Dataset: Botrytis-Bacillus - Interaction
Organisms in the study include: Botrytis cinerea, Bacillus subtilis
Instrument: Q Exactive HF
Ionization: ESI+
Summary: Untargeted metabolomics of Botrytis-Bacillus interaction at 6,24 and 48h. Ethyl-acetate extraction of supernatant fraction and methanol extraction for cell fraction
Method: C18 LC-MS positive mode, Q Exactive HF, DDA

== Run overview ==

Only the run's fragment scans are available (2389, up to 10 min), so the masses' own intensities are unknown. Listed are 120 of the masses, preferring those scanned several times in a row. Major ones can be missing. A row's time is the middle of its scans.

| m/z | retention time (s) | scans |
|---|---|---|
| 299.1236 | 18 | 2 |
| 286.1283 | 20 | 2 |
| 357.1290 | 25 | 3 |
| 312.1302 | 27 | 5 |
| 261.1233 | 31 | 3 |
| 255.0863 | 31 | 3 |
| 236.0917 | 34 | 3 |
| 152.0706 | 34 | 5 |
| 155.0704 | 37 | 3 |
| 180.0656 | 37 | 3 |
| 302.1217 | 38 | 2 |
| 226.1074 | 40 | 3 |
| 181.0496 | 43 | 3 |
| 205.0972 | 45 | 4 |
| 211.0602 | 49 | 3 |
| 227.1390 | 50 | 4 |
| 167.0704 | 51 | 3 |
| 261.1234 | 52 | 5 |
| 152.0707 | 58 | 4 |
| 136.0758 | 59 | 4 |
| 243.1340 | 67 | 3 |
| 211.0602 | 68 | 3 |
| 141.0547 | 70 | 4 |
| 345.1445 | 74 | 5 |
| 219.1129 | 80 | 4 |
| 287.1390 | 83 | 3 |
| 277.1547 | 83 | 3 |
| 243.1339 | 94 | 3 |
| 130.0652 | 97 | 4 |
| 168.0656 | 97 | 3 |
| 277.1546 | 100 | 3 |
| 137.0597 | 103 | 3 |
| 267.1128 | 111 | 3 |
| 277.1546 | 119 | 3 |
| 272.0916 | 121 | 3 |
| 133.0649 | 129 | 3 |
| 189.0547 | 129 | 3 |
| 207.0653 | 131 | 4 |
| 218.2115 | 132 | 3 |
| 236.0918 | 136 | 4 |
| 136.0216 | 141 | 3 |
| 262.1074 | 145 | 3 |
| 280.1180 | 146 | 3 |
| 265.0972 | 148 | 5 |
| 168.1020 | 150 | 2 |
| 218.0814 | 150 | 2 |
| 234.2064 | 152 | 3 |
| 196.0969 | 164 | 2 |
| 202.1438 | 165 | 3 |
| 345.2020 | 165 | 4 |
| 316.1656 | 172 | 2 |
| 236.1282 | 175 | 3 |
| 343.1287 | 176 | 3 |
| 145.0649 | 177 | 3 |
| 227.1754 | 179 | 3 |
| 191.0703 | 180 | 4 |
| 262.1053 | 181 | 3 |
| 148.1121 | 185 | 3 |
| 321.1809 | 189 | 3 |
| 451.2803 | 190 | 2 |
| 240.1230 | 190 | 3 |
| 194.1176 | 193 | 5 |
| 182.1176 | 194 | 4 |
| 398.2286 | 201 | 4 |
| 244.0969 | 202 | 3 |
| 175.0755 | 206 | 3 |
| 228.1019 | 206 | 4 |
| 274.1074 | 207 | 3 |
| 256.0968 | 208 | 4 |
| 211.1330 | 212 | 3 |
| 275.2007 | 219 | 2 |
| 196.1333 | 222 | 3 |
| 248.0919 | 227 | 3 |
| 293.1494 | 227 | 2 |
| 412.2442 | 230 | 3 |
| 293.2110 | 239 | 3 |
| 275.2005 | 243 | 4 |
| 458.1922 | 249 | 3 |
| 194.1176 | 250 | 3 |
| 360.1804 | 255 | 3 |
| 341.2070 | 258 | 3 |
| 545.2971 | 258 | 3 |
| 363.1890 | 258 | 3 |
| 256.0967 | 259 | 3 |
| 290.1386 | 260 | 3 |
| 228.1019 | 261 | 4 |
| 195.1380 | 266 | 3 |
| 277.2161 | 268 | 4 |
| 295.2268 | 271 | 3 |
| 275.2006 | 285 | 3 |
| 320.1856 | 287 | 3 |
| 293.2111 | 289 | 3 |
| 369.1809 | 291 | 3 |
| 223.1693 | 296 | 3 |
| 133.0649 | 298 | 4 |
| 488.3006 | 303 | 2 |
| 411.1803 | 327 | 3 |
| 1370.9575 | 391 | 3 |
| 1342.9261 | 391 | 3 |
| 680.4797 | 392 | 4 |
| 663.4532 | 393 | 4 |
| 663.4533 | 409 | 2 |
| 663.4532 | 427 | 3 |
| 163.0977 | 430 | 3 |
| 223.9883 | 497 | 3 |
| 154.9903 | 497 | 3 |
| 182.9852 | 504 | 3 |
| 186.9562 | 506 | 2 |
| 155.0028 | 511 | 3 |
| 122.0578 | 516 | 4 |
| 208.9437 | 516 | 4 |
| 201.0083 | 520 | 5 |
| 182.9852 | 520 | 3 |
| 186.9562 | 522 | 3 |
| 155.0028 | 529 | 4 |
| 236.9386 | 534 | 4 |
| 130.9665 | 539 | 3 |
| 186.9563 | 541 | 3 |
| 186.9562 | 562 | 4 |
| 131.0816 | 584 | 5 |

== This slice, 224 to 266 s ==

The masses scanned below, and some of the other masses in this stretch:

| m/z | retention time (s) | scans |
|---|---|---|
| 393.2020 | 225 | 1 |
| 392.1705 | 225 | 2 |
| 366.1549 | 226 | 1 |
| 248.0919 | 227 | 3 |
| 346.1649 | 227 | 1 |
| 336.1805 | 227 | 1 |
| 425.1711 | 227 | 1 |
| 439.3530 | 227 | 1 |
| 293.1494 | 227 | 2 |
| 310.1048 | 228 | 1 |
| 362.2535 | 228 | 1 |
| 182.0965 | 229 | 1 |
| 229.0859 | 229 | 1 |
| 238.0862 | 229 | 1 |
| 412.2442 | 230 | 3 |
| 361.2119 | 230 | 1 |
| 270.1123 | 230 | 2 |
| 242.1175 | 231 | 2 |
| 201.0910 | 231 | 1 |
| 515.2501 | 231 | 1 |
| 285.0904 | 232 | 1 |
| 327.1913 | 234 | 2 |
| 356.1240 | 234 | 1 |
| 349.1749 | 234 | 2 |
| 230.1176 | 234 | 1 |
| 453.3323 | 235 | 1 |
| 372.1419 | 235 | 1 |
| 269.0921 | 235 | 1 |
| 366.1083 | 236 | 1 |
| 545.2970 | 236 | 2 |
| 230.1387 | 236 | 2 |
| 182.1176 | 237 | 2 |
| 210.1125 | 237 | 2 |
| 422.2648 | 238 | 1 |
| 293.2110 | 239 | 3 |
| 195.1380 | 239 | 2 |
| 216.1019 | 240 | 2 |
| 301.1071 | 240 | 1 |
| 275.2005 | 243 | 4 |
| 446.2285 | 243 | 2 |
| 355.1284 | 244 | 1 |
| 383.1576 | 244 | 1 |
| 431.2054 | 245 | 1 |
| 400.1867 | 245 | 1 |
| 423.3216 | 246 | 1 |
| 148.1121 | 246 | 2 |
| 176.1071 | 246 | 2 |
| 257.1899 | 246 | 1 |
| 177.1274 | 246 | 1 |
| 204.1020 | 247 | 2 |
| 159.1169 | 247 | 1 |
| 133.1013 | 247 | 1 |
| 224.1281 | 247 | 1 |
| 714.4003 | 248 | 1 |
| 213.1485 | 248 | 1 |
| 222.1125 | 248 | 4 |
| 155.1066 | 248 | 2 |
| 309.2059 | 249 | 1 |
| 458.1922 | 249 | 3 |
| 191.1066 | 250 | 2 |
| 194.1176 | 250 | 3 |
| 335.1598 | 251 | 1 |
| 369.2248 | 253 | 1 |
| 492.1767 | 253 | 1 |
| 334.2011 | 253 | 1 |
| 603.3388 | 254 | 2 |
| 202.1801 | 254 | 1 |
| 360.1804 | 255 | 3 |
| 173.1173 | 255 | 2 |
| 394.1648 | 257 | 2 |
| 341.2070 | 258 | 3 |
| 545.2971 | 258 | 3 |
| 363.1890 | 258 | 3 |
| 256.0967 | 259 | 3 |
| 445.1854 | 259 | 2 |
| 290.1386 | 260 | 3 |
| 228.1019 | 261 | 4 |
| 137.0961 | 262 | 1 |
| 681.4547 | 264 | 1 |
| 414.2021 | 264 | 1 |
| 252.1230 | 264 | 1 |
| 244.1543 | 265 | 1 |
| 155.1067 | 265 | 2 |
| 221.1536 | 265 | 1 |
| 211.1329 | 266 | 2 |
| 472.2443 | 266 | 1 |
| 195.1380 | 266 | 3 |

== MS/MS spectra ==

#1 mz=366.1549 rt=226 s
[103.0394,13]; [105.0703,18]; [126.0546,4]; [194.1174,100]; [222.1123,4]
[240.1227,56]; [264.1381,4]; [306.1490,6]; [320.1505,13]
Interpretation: C18H24NO7+; most likely C18H23NO7 as [M+H]+. No structure assigned. Estimated probability 0.82. Class: Carboxylic acids and derivatives.
Peaks: 320.1505 C17H22NO5+ (CH2O2 lost); 240.1227 C12H18NO4+; 222.1123 C12H16NO3+; 194.1174 C11H16NO2+; 126.0546 C6H8NO2+; 105.0703 C8H9+; 103.0394 C4H7O3+

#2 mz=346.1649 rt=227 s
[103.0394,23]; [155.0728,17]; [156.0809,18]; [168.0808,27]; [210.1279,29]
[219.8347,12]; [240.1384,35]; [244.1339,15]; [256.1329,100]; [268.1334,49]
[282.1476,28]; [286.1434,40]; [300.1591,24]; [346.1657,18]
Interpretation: C19H24NO5+; most likely C19H23NO5 as [M+H]+. No structure assigned. Estimated probability 0.90.
Peaks: 346.1657 precursor; 300.1591 C18H22NO3+ (CH2O2 lost); 282.1476 C15H22O5+•; 268.1334 C17H18NO2+ (C2H6O3 lost); 256.1329 C16H18NO2+ (C3H6O3 lost); 244.1339 C15H18NO2+; 240.1384 C16H18NO+; 210.1279 C15H16N+; 168.0808 C12H10N+; 156.0809 C11H10N+; 155.0728 C11H9N+•; 103.0394 C4H7O3+

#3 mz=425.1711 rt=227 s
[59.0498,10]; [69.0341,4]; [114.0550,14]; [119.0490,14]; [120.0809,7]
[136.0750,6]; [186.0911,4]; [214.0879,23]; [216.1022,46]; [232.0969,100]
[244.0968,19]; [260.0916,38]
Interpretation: C23H25N2O6+; most likely C23H24N2O6 as [M+H]+. No structure assigned. Estimated probability 0.83.
Peaks: 260.0916 C14H14NO4+; 244.0968 C14H14NO3+; 232.0969 C13H14NO3+; 216.1022 C13H14NO2+; 186.0911 C12H12NO+; 120.0809 C8H10N+; 119.0490 C8H7O+; 114.0550 C5H8NO2+; 69.0341 C4H5O+; 59.0498 C3H7O+

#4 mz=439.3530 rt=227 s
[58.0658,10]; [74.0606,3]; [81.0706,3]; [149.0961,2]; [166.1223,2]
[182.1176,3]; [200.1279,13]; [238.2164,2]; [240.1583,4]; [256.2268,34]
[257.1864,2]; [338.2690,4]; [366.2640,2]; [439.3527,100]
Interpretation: Tentatively CC1(C)CC2(CC(C)(C)N1)OC1(CCCCCCCCCCC1)N(CC(O)CO)C2=O (C25H46N2O4, [M+H]+). Estimated probability 0.62. Class: Azaspirodecane derivatives.
Peaks: 439.3527 precursor; 366.2640 C21H36NO4+ (C4H11N lost); 338.2690 C20H36NO3+; 257.1864 C13H25N2O3+; 256.2268 C15H30NO2+; 238.2164 C15H28NO+; 200.1279 C10H18NO3+; 182.1176 C10H16NO2+; 166.1223 C10H16NO+; 149.0961 C10H13O+; 81.0706 C6H9+; 74.0606 C3H8NO+; 58.0658 C3H8N+
Chance of each structure for C25H46N2O4 [M+H]+: CC1(C)CC2(CC(C)(C)N1)OC1(CCCCCCCCCCC1)N(CC(O)CO)C2=O: 62%; other: 38%

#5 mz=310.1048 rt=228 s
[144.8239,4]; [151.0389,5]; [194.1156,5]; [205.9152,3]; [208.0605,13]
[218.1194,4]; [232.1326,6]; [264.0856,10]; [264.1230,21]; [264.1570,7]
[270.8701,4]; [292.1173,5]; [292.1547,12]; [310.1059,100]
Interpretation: The ion is C16H17NNaO4+. This ion alone may not settle the call.

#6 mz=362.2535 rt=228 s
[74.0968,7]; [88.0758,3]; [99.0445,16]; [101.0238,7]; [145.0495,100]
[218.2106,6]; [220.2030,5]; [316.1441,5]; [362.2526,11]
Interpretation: Ion formula probably C18H36NO6+. Estimated probability 0.85.
Peaks: 362.2526 precursor; 145.0495 C6H9O4+; 101.0238 C4H5O3+; 99.0445 C5H7O2+; 74.0968 C4H12N+

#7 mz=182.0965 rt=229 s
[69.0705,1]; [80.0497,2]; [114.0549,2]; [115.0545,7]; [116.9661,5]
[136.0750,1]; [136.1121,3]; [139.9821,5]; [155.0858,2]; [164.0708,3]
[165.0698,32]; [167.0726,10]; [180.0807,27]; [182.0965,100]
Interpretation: The ion is C13H12N+.

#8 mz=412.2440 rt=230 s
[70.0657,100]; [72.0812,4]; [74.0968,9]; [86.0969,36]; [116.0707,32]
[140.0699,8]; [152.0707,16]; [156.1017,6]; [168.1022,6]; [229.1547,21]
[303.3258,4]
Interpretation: [M+H]+ of C20H33N3O6; a weak lead is CCCNC(=O)C1OC1C(=O)NC(C(=O)N1CCCC1C(=O)OCC)C(C)CC or something close to it. Estimated probability 0.51. Class: Carboxylic acids and derivatives.
Peaks: 229.1547 C11H21N2O3+; 168.1022 C9H14NO2+; 156.1017 C8H14NO2+; 152.0707 C8H10NO2+; 140.0699 C7H10NO2+; 116.0707 C5H10NO2+; 86.0969 C5H12N+; 74.0968 C4H12N+; 72.0812 C4H10N+; 70.0657 C4H8N+

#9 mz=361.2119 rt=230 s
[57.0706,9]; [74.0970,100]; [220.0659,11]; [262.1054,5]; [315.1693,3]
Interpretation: Ion formula probably C20H29N2O4+. Estimated probability 0.53.
Peaks: 74.0970 C4H12N+; 57.0706 C4H9+

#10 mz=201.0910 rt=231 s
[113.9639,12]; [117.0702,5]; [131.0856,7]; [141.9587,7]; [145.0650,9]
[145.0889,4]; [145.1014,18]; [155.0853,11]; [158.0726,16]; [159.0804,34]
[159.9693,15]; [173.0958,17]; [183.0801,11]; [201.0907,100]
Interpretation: The ion is C13H13O2+. Estimated probability 1.00.
Peaks: 201.0907 precursor; 183.0801 C13H11O+ (H2O lost); 173.0958 C12H13O+ (CO lost); 159.0804 C11H11O+ (C2H2O lost); 158.0726 C11H10O+•; 155.0853 C12H11+ (CH2O2 lost); 145.1014 C11H13+ (C2O2 lost); 145.0650 C10H9O+ (C3H4O lost); 131.0856 C10H11+ (C3H2O2 lost); 117.0702 C9H9+ (C4H4O2 lost)

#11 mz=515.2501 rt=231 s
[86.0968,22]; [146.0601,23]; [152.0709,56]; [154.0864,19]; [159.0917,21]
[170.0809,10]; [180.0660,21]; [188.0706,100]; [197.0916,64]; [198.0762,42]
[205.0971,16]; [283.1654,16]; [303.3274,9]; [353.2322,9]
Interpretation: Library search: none. No formula scored well. Fragments with one fitting formula: 159.0917 C10H11N2+, 154.0864 C8H12NO2+, 152.0709 C8H10NO2+, 86.0968 C5H12N+. Often a marker: 159.0917 (tryptophan immonium), 86.0968 (leucine or isoleucine immonium); isomers are possible.

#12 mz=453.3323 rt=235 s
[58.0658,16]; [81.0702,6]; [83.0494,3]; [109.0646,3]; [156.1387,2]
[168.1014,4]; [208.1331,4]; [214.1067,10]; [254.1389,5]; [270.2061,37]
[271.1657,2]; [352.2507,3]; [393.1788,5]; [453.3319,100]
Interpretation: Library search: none. No formula scored well. Fragments with one fitting formula: 156.1387 C9H18NO+, 109.0646 C7H9O+, 83.0494 C5H7O+, 81.0702 C6H9+.

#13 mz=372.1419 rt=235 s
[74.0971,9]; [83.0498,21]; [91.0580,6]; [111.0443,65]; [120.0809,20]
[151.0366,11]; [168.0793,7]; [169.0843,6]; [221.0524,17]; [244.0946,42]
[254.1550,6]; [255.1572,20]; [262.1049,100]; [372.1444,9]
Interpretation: Ion formula probably C18H23NNaO6+. This ion alone may not settle the call. Estimated probability 0.71.
Peaks: 372.1444 precursor; 262.1049 C12H17NNaO4+; 254.1550 C17H20NO+; 244.0946 C12H15NNaO3+; 169.0843 C7H14NaO3+; 168.0793 C10H11NNa+; 151.0366 C6H8NaO3+; 120.0809 C8H10N+; 111.0443 C6H7O2+; 83.0498 C5H7O+; 74.0971 C4H12N+

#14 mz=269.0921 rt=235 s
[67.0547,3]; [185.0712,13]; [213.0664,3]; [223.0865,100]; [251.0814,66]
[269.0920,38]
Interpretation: Tentatively 4-oxo-4-(9H-pyrido[3,4-b]indol-1-yl)butanoic acid, O=C(O)CCC(=O)c1nccc2c1[nH]c1ccccc12 (C15H12N2O3, [M+H]+). Estimated probability 0.54.
Peaks: 269.0920 precursor; 251.0814 C15H11N2O2+ (H2O lost); 223.0865 C14H11N2O+ (CH2O2 lost); 185.0712 C11H9N2O+ (C4H4O2 lost)
Chance of each structure for C15H12N2O3 [M+H]+: 4-oxo-4-(9H-pyrido[3,4-b]indol-1-yl)butanoic acid, O=C(O)CCC(=O)c1nccc2c1[nH]c1ccccc12: 54%; other: 46%

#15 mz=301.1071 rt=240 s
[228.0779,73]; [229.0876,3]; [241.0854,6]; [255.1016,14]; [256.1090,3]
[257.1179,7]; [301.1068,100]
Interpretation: C17H17O5+; most likely C17H16O5 as [M+H]+. No structure assigned. Estimated probability 0.85.
Peaks: 301.1068 precursor; 257.1179 C16H17O3+ (CO2 lost); 255.1016 C16H15O3+ (CH2O2 lost); 228.0779 C14H12O3+•

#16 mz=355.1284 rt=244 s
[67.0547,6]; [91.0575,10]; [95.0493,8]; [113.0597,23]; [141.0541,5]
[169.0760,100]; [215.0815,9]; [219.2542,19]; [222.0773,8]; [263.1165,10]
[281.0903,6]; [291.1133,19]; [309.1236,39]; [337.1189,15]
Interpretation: Ion formula probably C19H19N2O5+. Estimated probability 0.51.
Peaks: 337.1189 C19H17N2O4+ (H2O lost); 309.1236 C18H17N2O3+ (CH2O2 lost); 291.1133 C18H15N2O2+ (CH2O2 + H2O lost); 222.0773 C11H12NO4+; 215.0815 C12H11N2O2+; 169.0760 C11H9N2+; 141.0541 C7H9O3+; 113.0597 C6H9O2+; 95.0493 C6H7O+; 67.0547 C5H7+

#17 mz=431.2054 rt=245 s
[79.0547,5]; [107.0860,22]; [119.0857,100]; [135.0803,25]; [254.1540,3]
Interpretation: The ion is C24H31O7+. Estimated probability 0.98.
Peaks: 135.0803 C9H11O+; 119.0857 C9H11+; 107.0860 C8H11+; 79.0547 C6H7+

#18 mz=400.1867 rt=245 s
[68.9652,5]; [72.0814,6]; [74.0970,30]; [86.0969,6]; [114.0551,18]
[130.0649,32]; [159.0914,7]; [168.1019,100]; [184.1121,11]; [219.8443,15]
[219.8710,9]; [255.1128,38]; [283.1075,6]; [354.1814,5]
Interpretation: Ion formula probably C21H26N3O5+. Estimated probability 0.51.
Peaks: 354.1814 C20H24N3O3+ (CH2O2 lost); 283.1075 C16H15N2O3+; 255.1128 C15H15N2O2+; 184.1121 C13H14N+; 168.1019 C9H14NO2+; 159.0914 C10H11N2+; 130.0649 C9H8N+; 114.0551 C5H8NO2+; 86.0969 C5H12N+; 74.0970 C4H12N+; 72.0814 C4H10N+

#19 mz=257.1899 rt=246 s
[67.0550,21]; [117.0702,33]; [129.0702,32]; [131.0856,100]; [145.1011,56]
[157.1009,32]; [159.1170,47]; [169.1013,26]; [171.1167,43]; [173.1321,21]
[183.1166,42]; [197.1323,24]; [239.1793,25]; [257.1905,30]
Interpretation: The ion is C18H25O+. Estimated probability 1.00.
Peaks: 257.1905 precursor; 239.1793 C18H23+ (H2O lost); 197.1323 C15H17+ (C3H8O lost); 183.1166 C14H15+ (C4H10O lost); 173.1321 C13H17+ (C5H8O lost); 171.1167 C13H15+ (C5H10O lost); 169.1013 C13H13+ (C5H12O lost); 159.1170 C12H15+ (C6H10O lost); 157.1009 C12H13+; 145.1011 C11H13+; 131.0856 C10H11+; 129.0702 C10H9+; 117.0702 C9H9+; 67.0550 C5H7+

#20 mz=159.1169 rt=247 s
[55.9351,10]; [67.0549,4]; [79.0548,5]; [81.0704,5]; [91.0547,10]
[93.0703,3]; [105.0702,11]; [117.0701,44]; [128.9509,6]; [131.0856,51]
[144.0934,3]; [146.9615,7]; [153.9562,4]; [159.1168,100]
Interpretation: The ion is C12H15+. Estimated probability 1.00.
Peaks: 159.1168 precursor; 131.0856 C10H11+ (C2H4 lost); 117.0701 C9H9+ (C3H6 lost); 105.0702 C8H9+ (C4H6 lost); 93.0703 C7H9+ (C5H6 lost); 91.0547 C7H7+ (C5H8 lost); 81.0704 C6H9+ (C6H6 lost); 79.0548 C6H7+ (C6H8 lost); 67.0549 C5H7+ (C7H8 lost)

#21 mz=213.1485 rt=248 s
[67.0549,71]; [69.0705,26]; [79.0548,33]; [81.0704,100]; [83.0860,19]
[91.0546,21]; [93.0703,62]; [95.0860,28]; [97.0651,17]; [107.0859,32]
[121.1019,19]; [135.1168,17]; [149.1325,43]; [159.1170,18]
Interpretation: The ion is C12H21O3+. Estimated probability 1.00.
Peaks: 159.1170 C12H15+ (3 H2O lost); 149.1325 C11H17+ (CH2O2 + H2O lost); 135.1168 C10H15+ (C2H6O3 lost); 121.1019 C9H13+ (C3H8O3 lost); 107.0859 C8H11+; 97.0651 C6H9O+; 95.0860 C7H11+; 93.0703 C7H9+; 91.0546 C7H7+; 83.0860 C6H11+; 81.0704 C6H9+; 79.0548 C6H7+; 69.0705 C5H9+; 67.0549 C5H7+

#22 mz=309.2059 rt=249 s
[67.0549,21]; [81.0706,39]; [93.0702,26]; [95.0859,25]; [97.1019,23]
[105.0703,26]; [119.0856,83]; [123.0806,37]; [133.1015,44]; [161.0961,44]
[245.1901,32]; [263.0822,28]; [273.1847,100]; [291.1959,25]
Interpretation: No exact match. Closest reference: FA 18:2;O3 ([M+H-H2O]+ 311.2217), shifted by -2.0157 (-H2). Ion formula C18H29O4+. The scaffold is a hypothesis.
Peaks: 291.1959 C18H27O3+ (H2O lost); 273.1847 C18H25O2+ (2 H2O lost); 161.0961 C11H13O+; 133.1015 C10H13+; 123.0806 C8H11O+; 119.0856 C9H11+; 105.0703 C8H9+; 97.1019 C7H13+; 95.0859 C7H11+; 93.0702 C7H9+; 81.0706 C6H9+; 67.0549 C5H7+

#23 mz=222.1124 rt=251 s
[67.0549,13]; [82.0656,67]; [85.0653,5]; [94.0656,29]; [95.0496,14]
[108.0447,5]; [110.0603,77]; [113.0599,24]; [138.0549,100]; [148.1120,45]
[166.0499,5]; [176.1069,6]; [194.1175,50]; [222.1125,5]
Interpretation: C12H16NO3+; most likely C12H15NO3 as [M+H]+. No structure assigned. A better scan would help confirm this. Estimated probability 0.75.
Peaks: 222.1125 precursor; 194.1175 C11H16NO2+ (CO lost); 176.1069 C11H14NO+ (CH2O2 lost); 166.0499 C8H8NO3+ (C4H8 lost); 148.1120 C10H14N+ (C2H2O3 lost); 138.0549 C7H8NO2+ (C5H8O lost); 113.0599 C6H9O2+; 110.0603 C6H8NO+; 108.0447 C6H6NO+; 95.0496 C6H7O+; 94.0656 C6H8N+; 85.0653 C5H9O+; 82.0656 C5H8N+; 67.0549 C5H7+
Chance of each structure for C12H15NO3 [M+H]+: CCC(C)C1C(=O)OCc2ccc(C=O)n21: 37%; Cc1ccc(C=O)n1C1C(=O)OC(C)C1C (in silico): 3%; other: 60%

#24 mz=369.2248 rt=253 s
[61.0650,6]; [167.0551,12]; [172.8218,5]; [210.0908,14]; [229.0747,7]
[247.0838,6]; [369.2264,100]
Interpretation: Ion formula probably C18H34NaO6+. This ion alone may not settle the call.

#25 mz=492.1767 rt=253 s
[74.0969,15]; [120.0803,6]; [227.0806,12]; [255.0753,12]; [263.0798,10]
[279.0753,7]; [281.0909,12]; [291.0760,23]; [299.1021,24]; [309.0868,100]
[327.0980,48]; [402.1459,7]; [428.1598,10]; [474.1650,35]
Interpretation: C26H26N3O7+; most likely C26H25N3O7 as [M+H]+. No structure assigned. Estimated probability 0.98. Class: Carboxylic acids and derivatives.
Peaks: 402.1459 C23H20N3O4+ (C3H6O3 lost); 327.0980 C17H15N2O5+; 309.0868 C17H13N2O4+; 281.0909 C13H15NO6+•; 255.0753 C11H13NO6+•; 120.0803 C8H10N+; 74.0969 C4H12N+

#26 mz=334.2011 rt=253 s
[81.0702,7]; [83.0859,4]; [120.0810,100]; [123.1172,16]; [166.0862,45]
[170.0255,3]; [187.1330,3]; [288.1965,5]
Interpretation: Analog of 3-hydroxynonanoyl phenylalanine (CCCCCCC(O)CC(=O)NC(Cc1ccccc1)C(=O)O); mass difference +12.0000, +C. That gives C19H27NO4 ([M+H]+). The scaffold is a hypothesis.
Peaks: 288.1965 C18H26NO2+ (CH2O2 lost); 166.0862 C9H12NO2+; 123.1172 C9H15+; 120.0810 C8H10N+; 81.0702 C6H9+

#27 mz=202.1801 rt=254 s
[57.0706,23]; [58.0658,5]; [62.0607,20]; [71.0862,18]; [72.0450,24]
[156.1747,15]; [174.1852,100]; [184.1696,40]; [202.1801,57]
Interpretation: C11H24NO2+; most likely C11H23NO2 as [M+H]+. No structure assigned. Estimated probability 0.99. Class: Carboxylic acids and derivatives.
Peaks: 202.1801 precursor; 184.1696 C11H22NO+ (H2O lost); 174.1852 C10H24NO+ (CO lost); 156.1747 C10H22N+ (CH2O2 lost); 72.0450 C3H6NO+; 71.0862 C5H11+; 62.0607 C2H8NO+; 58.0658 C3H8N+; 57.0706 C4H9+
Chance of each structure for C11H23NO2 [M+H]+: CCCCCCCCN(C=O)CCO (in silico): 19%; other: 81%

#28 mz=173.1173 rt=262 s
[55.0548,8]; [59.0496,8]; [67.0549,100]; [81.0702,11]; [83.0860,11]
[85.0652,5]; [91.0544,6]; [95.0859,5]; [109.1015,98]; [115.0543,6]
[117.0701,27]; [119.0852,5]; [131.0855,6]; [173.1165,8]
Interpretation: The ion is C9H17O3+. Estimated probability 1.00.
Peaks: 173.1165 precursor; 119.0852 C9H11+ (3 H2O lost); 109.1015 C8H13+ (CH2O2 + H2O lost); 95.0859 C7H11+ (C2H6O3 lost); 91.0544 C7H7+; 85.0652 C5H9O+ (C4H8O2 lost); 83.0860 C6H11+ (C3H6O3 lost); 81.0702 C6H9+ (C3H8O3 lost); 67.0549 C5H7+; 59.0496 C3H7O+; 55.0548 C4H7+

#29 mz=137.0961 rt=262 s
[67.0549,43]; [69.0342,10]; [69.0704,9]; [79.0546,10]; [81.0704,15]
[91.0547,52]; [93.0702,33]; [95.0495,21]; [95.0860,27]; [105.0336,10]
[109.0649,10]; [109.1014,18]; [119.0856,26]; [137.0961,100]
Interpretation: The ion is C9H13O+. Estimated probability 1.00.
Peaks: 137.0961 precursor; 119.0856 C9H11+ (H2O lost); 109.1014 C8H13+ (CO lost); 109.0649 C7H9O+ (C2H4 lost); 95.0860 C7H11+ (C2H2O lost); 95.0495 C6H7O+ (C3H6 lost); 93.0702 C7H9+ (C2H4O lost); 91.0547 C7H7+ (C2H6O lost); 81.0704 C6H9+ (C3H4O lost); 79.0546 C6H7+ (C3H6O lost); 69.0704 C5H9+ (C4H4O lost); 69.0342 C4H5O+ (C5H8 lost); 67.0549 C5H7+ (C4H6O lost)

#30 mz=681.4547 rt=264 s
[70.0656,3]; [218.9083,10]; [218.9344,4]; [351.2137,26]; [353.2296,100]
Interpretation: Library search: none. No formula scored well.

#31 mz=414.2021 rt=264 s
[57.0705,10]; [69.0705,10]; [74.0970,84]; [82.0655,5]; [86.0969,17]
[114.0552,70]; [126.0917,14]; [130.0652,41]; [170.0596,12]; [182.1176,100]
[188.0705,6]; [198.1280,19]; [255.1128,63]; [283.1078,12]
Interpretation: C22H28N3O5+; most likely C22H27N3O5 as [M+H]+. No structure assigned. Estimated probability 0.76.
Peaks: 283.1078 C16H15N2O3+; 255.1128 C15H15N2O2+; 198.1280 C14H16N+; 188.0705 C11H10NO2+; 182.1176 C10H16NO2+; 170.0596 C11H8NO+; 130.0652 C9H8N+; 126.0917 C7H12NO+; 114.0552 C5H8NO2+; 86.0969 C5H12N+; 82.0655 C5H8N+; 74.0970 C4H12N+; 69.0705 C5H9+; 57.0705 C4H9+

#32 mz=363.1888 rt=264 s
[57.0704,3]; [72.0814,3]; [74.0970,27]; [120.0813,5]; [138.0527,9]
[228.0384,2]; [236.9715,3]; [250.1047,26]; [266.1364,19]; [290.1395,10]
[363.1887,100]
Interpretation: C17H28N2NaO5+; most likely C17H28N2O5 as [M+Na]+. No structure assigned. Estimated probability 0.99. Class: Carboxylic acids and derivatives.
Peaks: 363.1887 precursor; 290.1395 C16H20NO4+; 266.1364 C12H21NNaO4+ (C5H7NO lost); 250.1047 C11H17NNaO4+; 138.0527 C5H9NNaO2+; 120.0813 C8H10N+; 74.0970 C4H12N+; 72.0814 C4H10N+; 57.0704 C4H9+

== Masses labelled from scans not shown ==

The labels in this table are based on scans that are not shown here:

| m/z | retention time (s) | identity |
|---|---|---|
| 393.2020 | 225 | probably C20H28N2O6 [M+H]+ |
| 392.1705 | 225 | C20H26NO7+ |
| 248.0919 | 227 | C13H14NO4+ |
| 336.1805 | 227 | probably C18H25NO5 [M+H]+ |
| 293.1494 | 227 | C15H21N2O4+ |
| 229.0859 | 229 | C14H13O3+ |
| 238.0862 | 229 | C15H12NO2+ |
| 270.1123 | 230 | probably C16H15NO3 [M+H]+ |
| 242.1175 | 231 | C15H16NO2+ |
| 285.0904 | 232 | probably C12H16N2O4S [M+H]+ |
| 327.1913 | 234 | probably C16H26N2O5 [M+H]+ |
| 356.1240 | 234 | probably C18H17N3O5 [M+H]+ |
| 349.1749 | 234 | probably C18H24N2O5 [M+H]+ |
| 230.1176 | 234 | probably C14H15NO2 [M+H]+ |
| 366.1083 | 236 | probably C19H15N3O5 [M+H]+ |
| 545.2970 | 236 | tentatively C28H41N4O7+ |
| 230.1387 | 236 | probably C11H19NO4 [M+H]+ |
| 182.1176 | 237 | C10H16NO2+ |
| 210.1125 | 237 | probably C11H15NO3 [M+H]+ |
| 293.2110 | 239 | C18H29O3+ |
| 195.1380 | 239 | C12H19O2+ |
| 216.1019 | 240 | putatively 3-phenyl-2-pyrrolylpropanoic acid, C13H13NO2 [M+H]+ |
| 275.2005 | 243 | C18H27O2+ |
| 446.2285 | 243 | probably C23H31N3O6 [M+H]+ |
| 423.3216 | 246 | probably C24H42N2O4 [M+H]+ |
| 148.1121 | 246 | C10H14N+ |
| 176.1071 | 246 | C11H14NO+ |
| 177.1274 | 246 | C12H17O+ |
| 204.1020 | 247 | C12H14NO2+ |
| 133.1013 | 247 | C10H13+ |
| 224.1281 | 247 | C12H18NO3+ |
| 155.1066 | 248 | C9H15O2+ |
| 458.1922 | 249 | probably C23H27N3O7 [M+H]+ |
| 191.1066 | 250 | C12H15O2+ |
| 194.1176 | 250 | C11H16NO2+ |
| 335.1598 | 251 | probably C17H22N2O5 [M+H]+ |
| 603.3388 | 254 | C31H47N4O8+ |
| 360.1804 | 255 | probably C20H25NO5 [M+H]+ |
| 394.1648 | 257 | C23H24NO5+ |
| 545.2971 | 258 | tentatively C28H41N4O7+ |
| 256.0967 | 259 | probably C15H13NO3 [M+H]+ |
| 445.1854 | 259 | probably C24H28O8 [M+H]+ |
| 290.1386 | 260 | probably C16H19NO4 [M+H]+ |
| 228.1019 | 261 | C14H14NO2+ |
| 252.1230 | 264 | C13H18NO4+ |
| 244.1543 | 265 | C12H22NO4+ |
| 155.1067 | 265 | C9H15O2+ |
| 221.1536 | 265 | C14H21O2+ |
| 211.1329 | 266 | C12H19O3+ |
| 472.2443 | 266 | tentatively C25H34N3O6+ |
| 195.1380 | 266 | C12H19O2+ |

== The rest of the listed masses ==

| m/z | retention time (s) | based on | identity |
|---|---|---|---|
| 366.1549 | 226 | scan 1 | probably C18H23NO7 [M+H]+ |
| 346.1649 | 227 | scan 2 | probably C19H23NO5 [M+H]+ |
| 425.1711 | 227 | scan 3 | probably C23H24N2O6 [M+H]+ |
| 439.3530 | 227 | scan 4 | tentatively CC1(C)CC2(CC(C)(C)N1)OC1(CCCCCCCCCCC1)N(CC(O)CO)C2=O, C25H46N2O4 [M+H]+, usually a lab contaminant |
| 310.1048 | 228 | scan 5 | probably C16H17NNaO4+ |
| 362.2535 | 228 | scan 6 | tentatively C18H36NO6+ |
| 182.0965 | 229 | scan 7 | probably C13H12N+ |
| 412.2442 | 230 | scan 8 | tentatively CCCNC(=O)C1OC1C(=O)NC(C(=O)N1CCCC1C(=O)OCC)C(C)CC or an isomer, C20H33N3O6 [M+H]+ |
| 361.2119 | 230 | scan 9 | tentatively C20H29N2O4+ |
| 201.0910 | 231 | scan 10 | C13H13O2+ |
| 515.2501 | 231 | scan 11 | unknown |
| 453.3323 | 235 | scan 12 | unknown |
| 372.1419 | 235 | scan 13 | tentatively C18H23NNaO6+ |
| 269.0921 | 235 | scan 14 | tentatively 4-oxo-4-(9H-pyrido[3,4-b]indol-1-yl)butanoic acid, C15H12N2O3 [M+H]+ |
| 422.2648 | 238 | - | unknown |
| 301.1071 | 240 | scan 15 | probably C17H16O5 [M+H]+ |
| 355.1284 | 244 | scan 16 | tentatively C19H19N2O5+ |
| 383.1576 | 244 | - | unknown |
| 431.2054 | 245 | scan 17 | C24H31O7+ |
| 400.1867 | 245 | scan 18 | tentatively C21H26N3O5+ |
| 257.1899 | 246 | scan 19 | C18H25O+ |
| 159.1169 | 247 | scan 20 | C12H15+ |
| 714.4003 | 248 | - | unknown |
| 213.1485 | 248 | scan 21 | C12H21O3+ |
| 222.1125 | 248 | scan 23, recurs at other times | probably C12H15NO3 [M+H]+ (perhaps background, or a peak's tail) |
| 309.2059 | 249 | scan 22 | C18H29O4+ |
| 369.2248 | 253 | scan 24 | tentatively C18H34NaO6+ |
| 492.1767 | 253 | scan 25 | probably C26H25N3O7 [M+H]+ |
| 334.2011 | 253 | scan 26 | probably C19H27NO4 [M+H]+ |
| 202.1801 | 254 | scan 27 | probably C11H23NO2 [M+H]+ |
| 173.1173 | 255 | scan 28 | C9H17O3+ |
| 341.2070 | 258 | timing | probably [M+H]+ of the molecule that gives 363.1890 (C17H28N2O5) |
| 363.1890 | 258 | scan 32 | probably C17H28N2O5 [M+Na]+ |
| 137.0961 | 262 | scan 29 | C9H13O+ |
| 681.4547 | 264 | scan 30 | unknown |
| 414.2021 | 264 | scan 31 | probably C22H27N3O5 [M+H]+ |

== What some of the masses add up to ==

- At 258 s, 2 masses probably come from one molecule, C17H28N2O5: 363.1890 [M+Na]+ and 341.2070 [M+H]+.